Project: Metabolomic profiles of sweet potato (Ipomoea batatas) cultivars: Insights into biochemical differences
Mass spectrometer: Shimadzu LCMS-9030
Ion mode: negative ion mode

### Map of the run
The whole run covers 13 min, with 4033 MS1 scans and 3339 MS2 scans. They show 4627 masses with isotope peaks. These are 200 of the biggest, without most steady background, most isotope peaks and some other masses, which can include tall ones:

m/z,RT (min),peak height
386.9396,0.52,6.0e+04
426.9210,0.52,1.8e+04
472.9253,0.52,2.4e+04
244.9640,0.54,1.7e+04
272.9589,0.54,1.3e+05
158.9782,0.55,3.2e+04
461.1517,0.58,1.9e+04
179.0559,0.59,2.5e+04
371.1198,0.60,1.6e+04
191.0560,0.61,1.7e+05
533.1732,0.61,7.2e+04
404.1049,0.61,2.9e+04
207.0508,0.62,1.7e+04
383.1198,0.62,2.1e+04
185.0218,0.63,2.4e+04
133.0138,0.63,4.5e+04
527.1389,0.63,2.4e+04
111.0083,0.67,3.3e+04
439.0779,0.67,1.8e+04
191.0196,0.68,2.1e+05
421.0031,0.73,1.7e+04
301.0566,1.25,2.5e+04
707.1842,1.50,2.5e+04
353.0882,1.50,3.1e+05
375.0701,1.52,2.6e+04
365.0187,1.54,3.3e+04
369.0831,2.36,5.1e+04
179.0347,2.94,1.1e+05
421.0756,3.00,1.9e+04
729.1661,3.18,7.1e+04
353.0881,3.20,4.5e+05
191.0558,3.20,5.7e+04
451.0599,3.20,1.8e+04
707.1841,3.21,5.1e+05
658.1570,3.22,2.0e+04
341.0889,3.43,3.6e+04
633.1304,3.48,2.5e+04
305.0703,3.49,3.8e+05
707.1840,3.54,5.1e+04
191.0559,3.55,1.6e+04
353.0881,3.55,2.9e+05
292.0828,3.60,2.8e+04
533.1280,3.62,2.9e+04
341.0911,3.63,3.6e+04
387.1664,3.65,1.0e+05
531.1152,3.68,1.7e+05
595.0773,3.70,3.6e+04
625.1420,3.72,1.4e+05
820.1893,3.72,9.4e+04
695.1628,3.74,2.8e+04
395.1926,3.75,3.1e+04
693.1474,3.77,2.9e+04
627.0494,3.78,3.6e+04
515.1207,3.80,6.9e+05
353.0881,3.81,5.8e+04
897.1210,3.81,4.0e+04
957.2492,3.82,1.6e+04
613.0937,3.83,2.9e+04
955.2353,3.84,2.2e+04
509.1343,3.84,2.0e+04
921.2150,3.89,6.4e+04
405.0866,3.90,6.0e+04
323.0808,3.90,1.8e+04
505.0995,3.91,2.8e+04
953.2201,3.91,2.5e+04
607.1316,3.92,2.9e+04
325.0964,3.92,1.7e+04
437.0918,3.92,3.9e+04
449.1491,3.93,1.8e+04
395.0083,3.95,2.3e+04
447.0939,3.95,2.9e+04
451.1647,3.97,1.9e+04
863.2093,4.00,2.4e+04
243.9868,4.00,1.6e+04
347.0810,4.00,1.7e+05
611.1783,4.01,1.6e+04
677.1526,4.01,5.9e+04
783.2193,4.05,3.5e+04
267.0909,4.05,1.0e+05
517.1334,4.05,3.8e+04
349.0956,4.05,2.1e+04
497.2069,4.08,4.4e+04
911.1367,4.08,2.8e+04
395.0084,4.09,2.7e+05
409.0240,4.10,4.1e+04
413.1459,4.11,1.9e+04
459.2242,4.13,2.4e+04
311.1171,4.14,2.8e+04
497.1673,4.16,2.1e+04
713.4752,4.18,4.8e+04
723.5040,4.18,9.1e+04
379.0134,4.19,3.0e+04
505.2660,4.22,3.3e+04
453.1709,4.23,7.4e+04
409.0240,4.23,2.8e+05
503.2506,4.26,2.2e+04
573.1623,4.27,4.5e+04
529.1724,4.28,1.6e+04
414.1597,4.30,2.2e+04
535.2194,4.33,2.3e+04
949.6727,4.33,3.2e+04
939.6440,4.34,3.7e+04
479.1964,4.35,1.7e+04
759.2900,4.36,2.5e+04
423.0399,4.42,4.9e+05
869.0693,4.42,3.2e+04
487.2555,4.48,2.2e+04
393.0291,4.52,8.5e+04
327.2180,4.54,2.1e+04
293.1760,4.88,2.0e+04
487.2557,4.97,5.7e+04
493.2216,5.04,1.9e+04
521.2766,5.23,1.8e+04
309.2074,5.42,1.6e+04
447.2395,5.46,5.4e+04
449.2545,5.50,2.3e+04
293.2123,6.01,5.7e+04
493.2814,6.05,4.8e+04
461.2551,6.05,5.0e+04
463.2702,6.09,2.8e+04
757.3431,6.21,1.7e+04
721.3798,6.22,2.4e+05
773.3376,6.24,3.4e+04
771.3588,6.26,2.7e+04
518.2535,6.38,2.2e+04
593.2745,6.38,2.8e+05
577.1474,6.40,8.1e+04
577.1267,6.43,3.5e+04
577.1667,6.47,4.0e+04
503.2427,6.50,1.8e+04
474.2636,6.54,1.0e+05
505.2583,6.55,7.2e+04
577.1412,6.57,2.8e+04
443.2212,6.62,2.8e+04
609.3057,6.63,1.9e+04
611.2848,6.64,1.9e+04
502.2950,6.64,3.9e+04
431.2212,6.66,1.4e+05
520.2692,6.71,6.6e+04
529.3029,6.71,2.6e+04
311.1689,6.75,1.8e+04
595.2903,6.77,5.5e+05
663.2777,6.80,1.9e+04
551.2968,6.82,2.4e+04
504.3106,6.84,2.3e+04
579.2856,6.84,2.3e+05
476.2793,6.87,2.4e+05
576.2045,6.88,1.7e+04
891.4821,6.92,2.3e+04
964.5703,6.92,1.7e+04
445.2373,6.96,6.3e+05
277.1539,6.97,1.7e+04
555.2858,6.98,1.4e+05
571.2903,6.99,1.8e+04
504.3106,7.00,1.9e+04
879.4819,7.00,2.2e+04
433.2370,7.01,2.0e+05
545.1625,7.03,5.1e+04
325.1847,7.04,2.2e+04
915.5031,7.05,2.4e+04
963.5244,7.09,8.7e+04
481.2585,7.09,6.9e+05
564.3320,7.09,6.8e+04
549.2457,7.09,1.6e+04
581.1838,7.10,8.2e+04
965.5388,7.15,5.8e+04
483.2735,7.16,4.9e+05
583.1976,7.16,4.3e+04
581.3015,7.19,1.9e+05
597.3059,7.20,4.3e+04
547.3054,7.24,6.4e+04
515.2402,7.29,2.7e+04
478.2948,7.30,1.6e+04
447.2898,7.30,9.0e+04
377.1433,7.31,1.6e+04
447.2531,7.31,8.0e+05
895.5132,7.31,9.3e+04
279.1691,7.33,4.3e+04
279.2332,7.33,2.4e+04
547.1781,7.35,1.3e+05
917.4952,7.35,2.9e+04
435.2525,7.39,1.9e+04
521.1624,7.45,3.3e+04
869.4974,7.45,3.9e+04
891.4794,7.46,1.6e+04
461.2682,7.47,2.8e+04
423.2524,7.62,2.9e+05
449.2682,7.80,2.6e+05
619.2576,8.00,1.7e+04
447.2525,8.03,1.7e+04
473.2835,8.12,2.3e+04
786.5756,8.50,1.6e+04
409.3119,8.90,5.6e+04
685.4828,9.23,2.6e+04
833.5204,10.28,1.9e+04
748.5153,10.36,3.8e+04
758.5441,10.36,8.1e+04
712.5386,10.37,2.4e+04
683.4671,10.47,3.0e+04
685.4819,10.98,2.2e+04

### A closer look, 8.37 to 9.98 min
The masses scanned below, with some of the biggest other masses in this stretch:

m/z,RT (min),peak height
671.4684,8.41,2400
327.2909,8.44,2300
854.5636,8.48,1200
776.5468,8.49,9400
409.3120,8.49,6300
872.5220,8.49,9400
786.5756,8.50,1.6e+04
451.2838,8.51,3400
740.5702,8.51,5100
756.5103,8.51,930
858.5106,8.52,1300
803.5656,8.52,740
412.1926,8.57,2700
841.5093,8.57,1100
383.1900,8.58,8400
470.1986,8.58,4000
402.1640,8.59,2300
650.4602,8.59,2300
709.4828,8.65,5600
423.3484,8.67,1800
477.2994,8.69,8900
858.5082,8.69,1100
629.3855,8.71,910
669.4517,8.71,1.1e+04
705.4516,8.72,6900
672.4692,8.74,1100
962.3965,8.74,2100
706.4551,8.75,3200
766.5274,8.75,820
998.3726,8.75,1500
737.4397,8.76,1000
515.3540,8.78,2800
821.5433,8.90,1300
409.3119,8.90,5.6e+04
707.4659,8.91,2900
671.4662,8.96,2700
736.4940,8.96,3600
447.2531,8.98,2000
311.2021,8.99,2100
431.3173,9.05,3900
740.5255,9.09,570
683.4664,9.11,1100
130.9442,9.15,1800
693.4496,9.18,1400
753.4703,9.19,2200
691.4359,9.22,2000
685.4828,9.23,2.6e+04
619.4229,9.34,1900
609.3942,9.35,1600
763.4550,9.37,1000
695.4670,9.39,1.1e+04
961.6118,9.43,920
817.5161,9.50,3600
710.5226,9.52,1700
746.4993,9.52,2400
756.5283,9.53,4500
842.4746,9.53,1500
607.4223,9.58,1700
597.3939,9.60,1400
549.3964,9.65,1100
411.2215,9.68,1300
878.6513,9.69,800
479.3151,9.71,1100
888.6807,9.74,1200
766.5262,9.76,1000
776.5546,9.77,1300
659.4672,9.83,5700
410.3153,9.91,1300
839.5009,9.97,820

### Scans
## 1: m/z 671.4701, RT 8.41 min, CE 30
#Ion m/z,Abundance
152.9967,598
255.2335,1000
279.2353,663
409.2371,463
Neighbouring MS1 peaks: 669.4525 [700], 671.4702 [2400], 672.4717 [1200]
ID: C37H68O8P-; most likely C37H69O8P as [M-H]-. No structure assigned. Class: Glycerophospholipids.
Peak formulas, by exact mass: 152.9967: C3H6O5P-; 255.2335: C16H31O2-; 409.2371: C19H38O7P-

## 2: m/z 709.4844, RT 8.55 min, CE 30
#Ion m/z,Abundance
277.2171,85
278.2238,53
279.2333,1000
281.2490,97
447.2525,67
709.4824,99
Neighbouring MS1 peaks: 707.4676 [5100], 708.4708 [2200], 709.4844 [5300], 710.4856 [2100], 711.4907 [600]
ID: C40H71O8P, seen as [M-H]-: *OCC(COP(=O)(O)OC)O* with * = 2 chains, 36:4 in total.
Peak formulas, by exact mass: 277.2171: C18H29O2-; 279.2333: C18H31O2-; 281.2490: C18H33O2-; 447.2525: C22H40O7P-; 709.4824: C40H70O8P- precursor

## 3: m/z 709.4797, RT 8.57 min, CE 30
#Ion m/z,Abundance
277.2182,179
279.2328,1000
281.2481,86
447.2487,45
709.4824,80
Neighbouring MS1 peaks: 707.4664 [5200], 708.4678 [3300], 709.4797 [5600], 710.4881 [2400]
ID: C40H70O8P-; most likely C40H71O8P as [M-H]-. No structure assigned. Class: Glycerophospholipids.
Ranked candidates for C40H71O8P [M-H]-: CCC=CCC=CCC=CCCCCCCCC(=O)OC(COC(=O)CCCCCCCC=CCCCCCCCC)COP(=O)(O)OC: 25%; CCC=CCC=CCC=CCCCCCCCCCC(=O)OC(COC(=O)CCCCCCCC=CCCCCCC)COP(=O)(O)OC: 7%; CCCCC=CCC=CCCCCCCCC(=O)OCC(COP(=O)(O)OCC)OC(=O)CCCCCCCC=CCC=CCCCCC: 6%; CCCC=CCC=CCCCCCCCC(=O)OCC(COP(=O)(O)OCCC)OC(=O)CCCCCCCC=CCC=CCCCCC: 4%; not listed: 58%
Peak formulas, by exact mass: 277.2182: C18H29O2-; 279.2328: C18H31O2-; 281.2481: C18H33O2-; 709.4824: C40H70O8P- precursor

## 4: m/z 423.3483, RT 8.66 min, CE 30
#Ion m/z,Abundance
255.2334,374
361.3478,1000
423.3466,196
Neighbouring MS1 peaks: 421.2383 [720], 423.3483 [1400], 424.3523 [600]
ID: The ion is C26H47O4-. A better scan would help confirm this.
Peak formulas, by exact mass: 255.2334: C16H31O2- (loss of C10H16O2); 361.3478: C25H45O- (loss of CH2O3); 423.3466: C26H47O4- precursor

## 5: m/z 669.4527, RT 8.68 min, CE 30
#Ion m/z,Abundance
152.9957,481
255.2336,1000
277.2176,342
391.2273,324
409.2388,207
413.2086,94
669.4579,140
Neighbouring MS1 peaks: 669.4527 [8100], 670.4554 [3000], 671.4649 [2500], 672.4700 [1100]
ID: Level 3: PA 16:0_18:3 | C37H67O8P | [M-H]-.
Peak formulas, by exact mass: 152.9957: C3H6O5P-; 255.2336: C16H31O2-; 277.2176: C18H29O2-; 413.2086: C21H34O6P-

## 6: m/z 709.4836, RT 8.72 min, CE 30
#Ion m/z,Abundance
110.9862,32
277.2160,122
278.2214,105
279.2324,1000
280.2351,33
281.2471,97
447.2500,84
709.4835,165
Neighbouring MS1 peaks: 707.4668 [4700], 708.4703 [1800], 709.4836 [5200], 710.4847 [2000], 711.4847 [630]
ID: *OCC(COP(=O)(O)OC)O* with * = 2 chains, 36:4 in total, C40H71O8P, [M-H]- (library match). Only the total of carbons and double bonds is known.
Peak formulas, by exact mass: 110.9862: CH4O4P-; 277.2160: C18H29O2-; 279.2324: C18H31O2-; 447.2500: C22H40O7P-; 709.4835: C40H70O8P- precursor

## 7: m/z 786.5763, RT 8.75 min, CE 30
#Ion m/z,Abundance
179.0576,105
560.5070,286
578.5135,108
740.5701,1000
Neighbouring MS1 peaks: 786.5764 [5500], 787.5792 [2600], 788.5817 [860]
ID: The ion is C43H80NO11-. Class: Sphingolipids.
Peak formulas, by exact mass: 560.5070: C36H66NO3-; 578.5135: C36H68NO4-; 740.5701: C42H78NO9- (loss of CH2O2)

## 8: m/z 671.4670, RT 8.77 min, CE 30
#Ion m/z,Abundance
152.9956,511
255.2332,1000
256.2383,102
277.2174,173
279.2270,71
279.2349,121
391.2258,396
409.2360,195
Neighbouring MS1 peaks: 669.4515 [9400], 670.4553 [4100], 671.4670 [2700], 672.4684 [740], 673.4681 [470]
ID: C37H68O8P-; most likely C37H69O8P as [M-H]-. No structure assigned. Class: Glycerophospholipids.
Peak formulas, by exact mass: 152.9956: C3H6O5P-; 255.2332: C16H31O2-; 277.2174: C18H29O2-; 391.2258: C19H36O6P-; 409.2360: C19H38O7P-

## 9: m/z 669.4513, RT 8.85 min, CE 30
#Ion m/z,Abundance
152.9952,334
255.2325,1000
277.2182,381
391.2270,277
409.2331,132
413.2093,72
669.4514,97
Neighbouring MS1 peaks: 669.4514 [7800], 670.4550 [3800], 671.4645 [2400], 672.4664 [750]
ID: [M-H]- of PA 16:0_18:3, C37H67O8P (rule-based lipid annotation).
Peak formulas, by exact mass: 152.9952: C3H6O5P-; 255.2325: C16H31O2-; 277.2182: C18H29O2-; 391.2270: C19H36O6P-; 413.2093: C21H34O6P-; 669.4514: C37H66O8P- precursor

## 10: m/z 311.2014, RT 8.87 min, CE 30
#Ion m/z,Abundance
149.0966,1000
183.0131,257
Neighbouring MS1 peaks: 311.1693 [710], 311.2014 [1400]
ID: C21H27O2-; most likely C21H28O2 as [M-H]-. No structure assigned. Class: Benzene and substituted derivatives.
Ranked candidates for C21H28O2 [M-H]-: 2-[(3,5-diethyl-2-hydroxyphenyl)methyl]-4,6-diethylphenol, CCc1cc(CC)c(O)c(Cc2cc(CC)cc(CC)c2O)c1: 10%; Cc1cc(Cc2cc(C)c(C(C)C)cc2O)c(O)cc1C(C)C: 7%; 2-tert-butyl-6-[(3-tert-butyl-2-hydroxyphenyl)methyl]phenol, CC(C)(C)c1cccc(Cc2cccc(C(C)(C)C)c2O)c1O: 6%; 4-tert-butyl-2-[(5-tert-butyl-2-hydroxyphenyl)methyl]phenol, CC(C)(C)c1ccc(O)c(Cc2cc(C(C)(C)C)ccc2O)c1: 6%; not listed: 71%
Peak formulas, by exact mass: 149.0966: C10H13O- (loss of C11H14O)

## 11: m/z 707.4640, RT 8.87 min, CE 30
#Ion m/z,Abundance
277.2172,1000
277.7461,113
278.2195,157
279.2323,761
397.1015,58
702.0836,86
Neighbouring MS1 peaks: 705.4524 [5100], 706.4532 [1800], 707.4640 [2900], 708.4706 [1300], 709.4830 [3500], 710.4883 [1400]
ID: C40H68O8P-; most likely C40H69O8P as [M-H]-. No structure assigned. Class: Glycerophospholipids.
Ranked candidates for C40H69O8P [M-H]-: CCCCCC=CCC=CCC=CCCCCC(=O)OCC(COP(=O)(O)OC)OC(=O)CCCCCCCC=CCC=CCCCCC (in silico): 16%; not listed: 84%
Peak formulas, by exact mass: 277.2172: C18H29O2-; 279.2323: C18H31O2-

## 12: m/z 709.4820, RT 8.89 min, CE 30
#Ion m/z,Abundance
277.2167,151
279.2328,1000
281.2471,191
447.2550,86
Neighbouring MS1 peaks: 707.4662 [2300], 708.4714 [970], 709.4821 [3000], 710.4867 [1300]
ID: C40H70O8P-; most likely C40H71O8P as [M-H]-. No structure assigned. Class: Glycerophospholipids.
Ranked candidates for C40H71O8P [M-H]-: CCC=CCC=CCC=CCCCCCCCC(=O)OC(COC(=O)CCCCCCCC=CCCCCCCCC)COP(=O)(O)OC: 25%; CCC=CCC=CCC=CCCCCCCCCCC(=O)OC(COC(=O)CCCCCCCC=CCCCCCC)COP(=O)(O)OC: 7%; CCCCC=CCC=CCCCCCCCC(=O)OCC(COP(=O)(O)OCC)OC(=O)CCCCCCCC=CCC=CCCCCC: 6%; CCCC=CCC=CCCCCCCCC(=O)OCC(COP(=O)(O)OCCC)OC(=O)CCCCCCCC=CCC=CCCCCC: 4%; not listed: 58%
Peak formulas, by exact mass: 277.2167: C18H29O2-; 279.2328: C18H31O2-

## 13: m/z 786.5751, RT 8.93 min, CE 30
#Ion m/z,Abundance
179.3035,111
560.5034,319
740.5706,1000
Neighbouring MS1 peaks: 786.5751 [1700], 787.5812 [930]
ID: The ion is C43H80NO11-. Class: Sphingolipids.
Peak formulas, by exact mass: 560.5034: C36H66NO3-; 740.5706: C42H78NO9- (loss of CH2O2)

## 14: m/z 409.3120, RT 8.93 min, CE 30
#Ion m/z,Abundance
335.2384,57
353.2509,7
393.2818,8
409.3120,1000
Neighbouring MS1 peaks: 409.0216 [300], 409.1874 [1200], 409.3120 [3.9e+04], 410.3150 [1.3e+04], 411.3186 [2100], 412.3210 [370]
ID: The ion is C28H41O2-.
Peak formulas, by exact mass: 335.2384: C24H31O- (loss of C4H10O); 409.3120: C28H41O2- precursor

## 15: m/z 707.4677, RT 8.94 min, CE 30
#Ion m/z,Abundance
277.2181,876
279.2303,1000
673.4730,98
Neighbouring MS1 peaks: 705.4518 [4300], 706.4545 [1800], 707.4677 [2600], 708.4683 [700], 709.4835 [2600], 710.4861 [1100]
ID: The ion is C40H68O8P-. A better scan would help confirm this.

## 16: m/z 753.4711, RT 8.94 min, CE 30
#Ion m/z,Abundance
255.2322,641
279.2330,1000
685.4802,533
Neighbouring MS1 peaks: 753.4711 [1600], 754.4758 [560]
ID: Tentative composition C39H71NaO10P-. This ion alone may not settle the call.
Peak formulas, by exact mass: 255.2322: C16H31O2-; 279.2330: C18H31O2-

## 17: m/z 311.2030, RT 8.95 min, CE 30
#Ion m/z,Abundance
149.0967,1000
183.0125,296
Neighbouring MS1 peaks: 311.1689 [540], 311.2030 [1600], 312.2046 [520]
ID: C21H27O2-; most likely C21H28O2 as [M-H]-. No structure assigned. Class: Benzene and substituted derivatives.
Ranked candidates for C21H28O2 [M-H]-: 2-[(3,5-diethyl-2-hydroxyphenyl)methyl]-4,6-diethylphenol, CCc1cc(CC)c(O)c(Cc2cc(CC)cc(CC)c2O)c1: 10%; Cc1cc(Cc2cc(C)c(C(C)C)cc2O)c(O)cc1C(C)C: 7%; 2-tert-butyl-6-[(3-tert-butyl-2-hydroxyphenyl)methyl]phenol, CC(C)(C)c1cccc(Cc2cccc(C(C)(C)C)c2O)c1O: 6%; 4-tert-butyl-2-[(5-tert-butyl-2-hydroxyphenyl)methyl]phenol, CC(C)(C)c1ccc(O)c(Cc2cc(C(C)(C)C)ccc2O)c1: 6%; not listed: 71%
Peak formulas, by exact mass: 149.0967: C10H13O- (loss of C11H14O)

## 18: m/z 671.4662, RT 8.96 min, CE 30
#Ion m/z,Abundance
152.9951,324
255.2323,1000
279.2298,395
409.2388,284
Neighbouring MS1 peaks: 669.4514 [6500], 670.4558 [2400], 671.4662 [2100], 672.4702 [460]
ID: C37H68O8P-; most likely C37H69O8P as [M-H]-. No structure assigned. Class: Glycerophospholipids.
Peak formulas, by exact mass: 152.9951: C3H6O5P-; 255.2323: C16H31O2-

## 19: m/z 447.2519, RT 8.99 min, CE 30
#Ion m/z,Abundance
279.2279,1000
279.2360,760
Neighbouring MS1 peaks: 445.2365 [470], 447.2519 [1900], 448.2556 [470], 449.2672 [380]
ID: Tentative composition C22H40O7P-. Possibly formed in the source.

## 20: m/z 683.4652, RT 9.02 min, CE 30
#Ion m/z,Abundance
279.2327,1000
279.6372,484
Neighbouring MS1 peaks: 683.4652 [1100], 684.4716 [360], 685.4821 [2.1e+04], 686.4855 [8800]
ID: Tentative composition C38H68O8P-. Class: Glycerophospholipids. A better scan would help confirm this.
Peak formulas, by exact mass: 279.2327: C18H31O2-

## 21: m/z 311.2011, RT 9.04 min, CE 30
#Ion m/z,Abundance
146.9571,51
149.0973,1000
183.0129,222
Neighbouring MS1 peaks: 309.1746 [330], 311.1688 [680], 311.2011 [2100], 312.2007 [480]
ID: C21H27O2-; most likely C21H28O2 as [M-H]-. No structure assigned. Class: Benzene and substituted derivatives.
Peak formulas, by exact mass: 149.0973: C10H13O- (loss of C11H14O)

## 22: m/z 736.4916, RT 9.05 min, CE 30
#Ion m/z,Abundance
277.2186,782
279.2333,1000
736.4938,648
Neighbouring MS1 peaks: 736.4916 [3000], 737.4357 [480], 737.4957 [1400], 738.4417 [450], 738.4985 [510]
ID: C41H71NO8P-; most likely C41H72NO8P as [M-H]-. No structure assigned. Class: Glycerophospholipids.
Peak formulas, by exact mass: 279.2333: C18H31O2-; 736.4938: C41H71NO8P- precursor

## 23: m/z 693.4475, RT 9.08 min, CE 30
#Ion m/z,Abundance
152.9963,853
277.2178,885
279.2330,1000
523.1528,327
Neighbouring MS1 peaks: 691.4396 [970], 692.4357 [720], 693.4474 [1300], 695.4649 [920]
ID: Probably PA 34:2, C37H69O8P, as [M+Na-2H]-. This ion alone may not settle the call.
Peak formulas, by exact mass: 277.2178: C18H29O2-; 279.2330: C18H31O2-

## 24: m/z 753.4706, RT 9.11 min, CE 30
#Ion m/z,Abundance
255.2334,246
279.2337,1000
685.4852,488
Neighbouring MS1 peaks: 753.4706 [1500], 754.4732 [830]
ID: Tentative composition C39H71NaO10P-. This ion alone may not settle the call.
Peak formulas, by exact mass: 255.2334: C16H31O2-; 279.2337: C18H31O2-

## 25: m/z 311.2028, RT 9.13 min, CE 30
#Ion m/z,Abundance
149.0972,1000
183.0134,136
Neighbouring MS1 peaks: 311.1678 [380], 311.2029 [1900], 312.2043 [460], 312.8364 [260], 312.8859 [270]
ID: C21H27O2-; most likely C21H28O2 as [M-H]-. No structure assigned. Class: Benzene and substituted derivatives.
Ranked candidates for C21H28O2 [M-H]-: 2-[(3,5-diethyl-2-hydroxyphenyl)methyl]-4,6-diethylphenol, CCc1cc(CC)c(O)c(Cc2cc(CC)cc(CC)c2O)c1: 10%; Cc1cc(Cc2cc(C)c(C(C)C)cc2O)c(O)cc1C(C)C: 7%; 2-tert-butyl-6-[(3-tert-butyl-2-hydroxyphenyl)methyl]phenol, CC(C)(C)c1cccc(Cc2cccc(C(C)(C)C)c2O)c1O: 6%; 4-tert-butyl-2-[(5-tert-butyl-2-hydroxyphenyl)methyl]phenol, CC(C)(C)c1ccc(O)c(Cc2cc(C(C)(C)C)ccc2O)c1: 6%; not listed: 71%
Peak formulas, by exact mass: 149.0972: C10H13O- (loss of C11H14O)

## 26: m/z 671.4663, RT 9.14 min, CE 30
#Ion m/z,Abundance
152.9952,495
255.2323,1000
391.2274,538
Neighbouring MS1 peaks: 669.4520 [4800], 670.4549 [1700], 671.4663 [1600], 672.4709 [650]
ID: C37H68O8P-; most likely C37H69O8P as [M-H]-. No structure assigned. Class: Glycerophospholipids.
Peak formulas, by exact mass: 152.9952: C3H6O5P-; 255.2323: C16H31O2-

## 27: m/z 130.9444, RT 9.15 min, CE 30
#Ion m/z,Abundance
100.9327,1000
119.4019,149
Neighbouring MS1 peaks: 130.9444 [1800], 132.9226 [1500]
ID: Likely inorganic or metal-containing ion. A better scan would help confirm this.

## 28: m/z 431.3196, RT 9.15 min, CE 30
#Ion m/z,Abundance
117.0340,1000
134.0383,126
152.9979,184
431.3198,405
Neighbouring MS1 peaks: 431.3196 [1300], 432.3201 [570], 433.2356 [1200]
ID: C27H43O4-; most likely C27H44O4 as [M-H]-. No structure assigned. A better scan would help confirm this.
Peak formulas, by exact mass: 117.0340: C8H5O-; 431.3198: C27H43O4- precursor

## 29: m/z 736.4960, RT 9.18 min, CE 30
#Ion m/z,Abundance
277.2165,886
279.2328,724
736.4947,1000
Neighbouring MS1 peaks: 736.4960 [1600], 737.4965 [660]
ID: C41H71NO8P-; most likely C41H72NO8P as [M-H]-. No structure assigned. Class: Glycerophospholipids.
Peak formulas, by exact mass: 277.2165: C18H29O2-; 279.2328: C18H31O2-; 736.4947: C41H71NO8P- precursor

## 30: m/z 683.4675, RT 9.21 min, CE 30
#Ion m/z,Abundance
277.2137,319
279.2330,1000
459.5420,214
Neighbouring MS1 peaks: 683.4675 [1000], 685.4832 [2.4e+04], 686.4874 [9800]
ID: C38H68O8P-; most likely C38H69O8P as [M-H]-. No structure assigned. Class: Glycerophospholipids.
Peak formulas, by exact mass: 279.2330: C18H31O2-

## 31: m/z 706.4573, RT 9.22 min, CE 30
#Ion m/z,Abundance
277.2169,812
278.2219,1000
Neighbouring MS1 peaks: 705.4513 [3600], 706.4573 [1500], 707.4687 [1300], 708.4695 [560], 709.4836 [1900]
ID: Tentative composition C40H66O8P-. The selected precursor is its M+1 isotope peak.

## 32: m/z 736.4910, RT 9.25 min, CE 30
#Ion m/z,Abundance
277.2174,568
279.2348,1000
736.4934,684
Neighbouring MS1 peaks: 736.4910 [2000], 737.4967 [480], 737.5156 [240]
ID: Tentative composition C41H71NO8P-. A better scan would help confirm this.

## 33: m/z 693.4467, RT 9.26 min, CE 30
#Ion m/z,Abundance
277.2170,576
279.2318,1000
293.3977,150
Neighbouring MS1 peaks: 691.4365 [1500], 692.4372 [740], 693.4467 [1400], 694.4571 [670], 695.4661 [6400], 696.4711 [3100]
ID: C39H66O8P-; most likely C39H67O8P as [M-H]-. No structure assigned. Class: Glycerophospholipids.
Peak formulas, by exact mass: 277.2170: C18H29O2-; 279.2318: C18H31O2-

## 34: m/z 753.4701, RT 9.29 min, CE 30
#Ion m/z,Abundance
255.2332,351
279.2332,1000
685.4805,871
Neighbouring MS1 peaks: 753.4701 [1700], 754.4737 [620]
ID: Tentative composition C39H71NaO10P-. This ion alone may not settle the call.
Peak formulas, by exact mass: 255.2332: C16H31O2-; 279.2332: C18H31O2-

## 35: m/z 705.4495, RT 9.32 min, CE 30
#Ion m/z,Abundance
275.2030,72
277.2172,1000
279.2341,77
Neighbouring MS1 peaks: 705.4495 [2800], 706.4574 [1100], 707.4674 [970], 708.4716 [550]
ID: Tentative composition C40H66O8P-.
Ranked candidates for C40H67O8P [M-H]-: CCCCCC=CCC=CCC=CCCCCC(=O)OCC(COP(=O)(O)OC)OC(=O)CCCCC=CCC=CCC=CCCCCC (in silico): 8%; not listed: 92%
Peak formulas, by exact mass: 277.2172: C18H29O2-

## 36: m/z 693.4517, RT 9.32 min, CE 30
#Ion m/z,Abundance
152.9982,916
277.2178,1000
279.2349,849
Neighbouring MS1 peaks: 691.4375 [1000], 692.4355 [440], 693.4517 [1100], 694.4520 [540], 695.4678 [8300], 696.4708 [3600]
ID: The ion is C39H66O8P-. A better scan would help confirm this.

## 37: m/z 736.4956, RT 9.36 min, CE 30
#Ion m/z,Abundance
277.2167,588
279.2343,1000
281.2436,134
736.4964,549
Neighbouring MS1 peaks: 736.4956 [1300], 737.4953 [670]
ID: C41H71NO8P-; most likely C41H72NO8P as [M-H]-. No structure assigned. Class: Glycerophospholipids.
Peak formulas, by exact mass: 277.2167: C18H29O2-; 736.4964: C41H71NO8P- precursor

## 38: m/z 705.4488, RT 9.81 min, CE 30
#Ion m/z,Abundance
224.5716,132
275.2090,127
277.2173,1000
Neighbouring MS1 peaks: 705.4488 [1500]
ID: Probably PA 35:3, C38H69O8P, as [M+Na-2H]-. This ion alone may not settle the call.
Peak formulas, by exact mass: 277.2173: C18H29O2-

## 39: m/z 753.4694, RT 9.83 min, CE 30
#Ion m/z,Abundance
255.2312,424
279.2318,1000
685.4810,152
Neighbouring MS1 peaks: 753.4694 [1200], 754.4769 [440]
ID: Probably PA 35:2, C38H71O8P, as [M-H+HCOONa]-. This ion alone may not settle the call.
Peak formulas, by exact mass: 279.2318: C18H31O2-

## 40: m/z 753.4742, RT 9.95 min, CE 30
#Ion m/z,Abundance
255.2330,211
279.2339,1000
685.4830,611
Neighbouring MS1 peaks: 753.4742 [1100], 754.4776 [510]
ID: [M+HCOO]- of C40H69O8P; a weak lead is CCC=CCC=CCC=CCCCCCCCC(=O)OC(COC(=O)CCCCCCCC=CCC=CCCCCC)COP(=O)(O)OC or something close to it. This ion alone may not settle the call.
Peak formulas, by exact mass: 255.2330: C16H31O2-; 279.2339: C18H31O2-

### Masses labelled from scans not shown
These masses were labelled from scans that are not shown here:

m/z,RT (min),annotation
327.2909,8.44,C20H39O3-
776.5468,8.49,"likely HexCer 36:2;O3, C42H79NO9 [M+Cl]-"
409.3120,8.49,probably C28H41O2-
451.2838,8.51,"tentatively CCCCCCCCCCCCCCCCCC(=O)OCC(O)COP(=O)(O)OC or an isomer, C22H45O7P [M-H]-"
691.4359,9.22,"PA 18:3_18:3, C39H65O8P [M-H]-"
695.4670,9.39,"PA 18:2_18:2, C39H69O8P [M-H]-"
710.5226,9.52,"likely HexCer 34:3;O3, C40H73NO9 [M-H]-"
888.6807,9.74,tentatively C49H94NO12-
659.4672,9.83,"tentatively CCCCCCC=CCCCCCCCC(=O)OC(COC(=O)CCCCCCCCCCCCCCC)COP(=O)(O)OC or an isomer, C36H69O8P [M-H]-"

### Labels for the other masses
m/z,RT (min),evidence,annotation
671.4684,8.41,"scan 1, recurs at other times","probably C37H69O8P [M-H]- (perhaps background, or a peak's tail)"
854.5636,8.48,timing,probably [M+CF3COO]- of the molecule that gives 776.5468 (likely HexCer 36:2;O3)
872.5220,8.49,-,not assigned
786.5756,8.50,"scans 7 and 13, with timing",probably [M+HCOO]- of the molecule that gives 776.5468 (likely HexCer 36:2;O3)
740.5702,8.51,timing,probably [M-H]- of the molecule that gives 776.5468 (likely HexCer 36:2;O3)
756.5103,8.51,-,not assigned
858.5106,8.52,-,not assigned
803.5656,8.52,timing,probably [M+NO3]- of the molecule that gives 776.5468 (likely HexCer 36:2;O3)
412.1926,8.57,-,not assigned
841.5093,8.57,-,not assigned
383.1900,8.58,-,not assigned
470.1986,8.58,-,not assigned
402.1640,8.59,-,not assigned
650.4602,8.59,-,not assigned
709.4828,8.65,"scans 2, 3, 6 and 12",probably C40H71O8P [M-H]-
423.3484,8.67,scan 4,probably C26H47O4-
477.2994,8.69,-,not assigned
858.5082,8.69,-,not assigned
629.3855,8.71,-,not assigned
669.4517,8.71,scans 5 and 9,"PA 16:0_18:3, C37H67O8P [M-H]-"
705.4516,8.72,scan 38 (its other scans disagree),"likely PA 35:3, C38H69O8P [M+Na-2H]-"
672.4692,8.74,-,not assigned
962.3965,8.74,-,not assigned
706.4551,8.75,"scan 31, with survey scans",probably an isotope peak of 705.4516
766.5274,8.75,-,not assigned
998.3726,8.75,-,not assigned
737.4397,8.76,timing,probably [M-H+HCOONa]- of the molecule that gives 669.4517 (PA 16:0_18:3)
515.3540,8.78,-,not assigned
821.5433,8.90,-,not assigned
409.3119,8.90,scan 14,C28H41O2-
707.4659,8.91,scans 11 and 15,probably C40H69O8P [M-H]-
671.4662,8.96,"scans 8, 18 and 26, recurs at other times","probably C37H69O8P [M-H]- (perhaps background, or a peak's tail)"
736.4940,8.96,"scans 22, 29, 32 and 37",probably C41H72NO8P [M-H]-
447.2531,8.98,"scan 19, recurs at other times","tentatively C22H40O7P- (perhaps background, or a peak's tail)"
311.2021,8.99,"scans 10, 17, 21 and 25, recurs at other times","probably C21H28O2 [M-H]- (perhaps background, or a peak's tail)"
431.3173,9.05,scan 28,probably C27H44O4 [M-H]-
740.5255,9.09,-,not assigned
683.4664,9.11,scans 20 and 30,probably C38H69O8P [M-H]-
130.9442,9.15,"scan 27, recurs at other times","probably an inorganic or metal-containing ion (perhaps background, or a peak's tail)"
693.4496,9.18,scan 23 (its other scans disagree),"likely PA 34:2, C37H69O8P [M+Na-2H]-"
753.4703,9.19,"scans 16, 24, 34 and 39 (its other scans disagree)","likely PA 35:2, C38H71O8P [M-H+HCOONa]-"
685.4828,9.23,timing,probably [M-H]- of the molecule that gives 753.4703 (likely PA 35:2)
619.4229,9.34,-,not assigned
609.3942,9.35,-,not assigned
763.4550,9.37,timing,probably [M-H+HCOONa]- of the molecule that gives 695.4670 (PA 18:2_18:2)
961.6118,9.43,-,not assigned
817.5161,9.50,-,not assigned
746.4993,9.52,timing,probably [M+Cl]- of the molecule that gives 710.5226 (likely HexCer 34:3;O3)
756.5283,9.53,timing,probably [M+HCOO]- of the molecule that gives 710.5226 (likely HexCer 34:3;O3)
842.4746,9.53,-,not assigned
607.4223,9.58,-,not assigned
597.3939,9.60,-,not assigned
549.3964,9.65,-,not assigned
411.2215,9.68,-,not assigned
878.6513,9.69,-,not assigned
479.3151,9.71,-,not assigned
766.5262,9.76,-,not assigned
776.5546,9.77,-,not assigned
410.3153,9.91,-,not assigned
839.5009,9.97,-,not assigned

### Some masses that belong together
- At 8.49 min, 5 masses probably come from one molecule, likely HexCer 36:2;O3 (C42H79NO9): 776.5468 [M+Cl]-, 740.5702 [M-H]-, 786.5756 [M+HCOO]-, 803.5656 [M+NO3]- and 854.5636 [M+CF3COO]-.
- At 8.71 min, 2 masses probably come from one molecule, PA 16:0_18:3 (C37H67O8P): 669.4517 [M-H]- and 737.4397 [M-H+HCOONa]-.
- At 9.19 min, 2 masses probably come from one molecule, likely PA 35:2 (C38H71O8P): 753.4703 [M-H+HCOONa]- and 685.4828 [M-H]-.
- At 9.39 min, 2 masses probably come from one molecule, PA 18:2_18:2 (C39H69O8P): 695.4670 [M-H]- and 763.4550 [M-H+HCOONa]-.
- At 9.52 min, 3 masses probably come from one molecule, likely HexCer 34:3;O3 (C40H73NO9): 710.5226 [M-H]-, 756.5283 [M+HCOO]- and 746.4993 [M+Cl]-.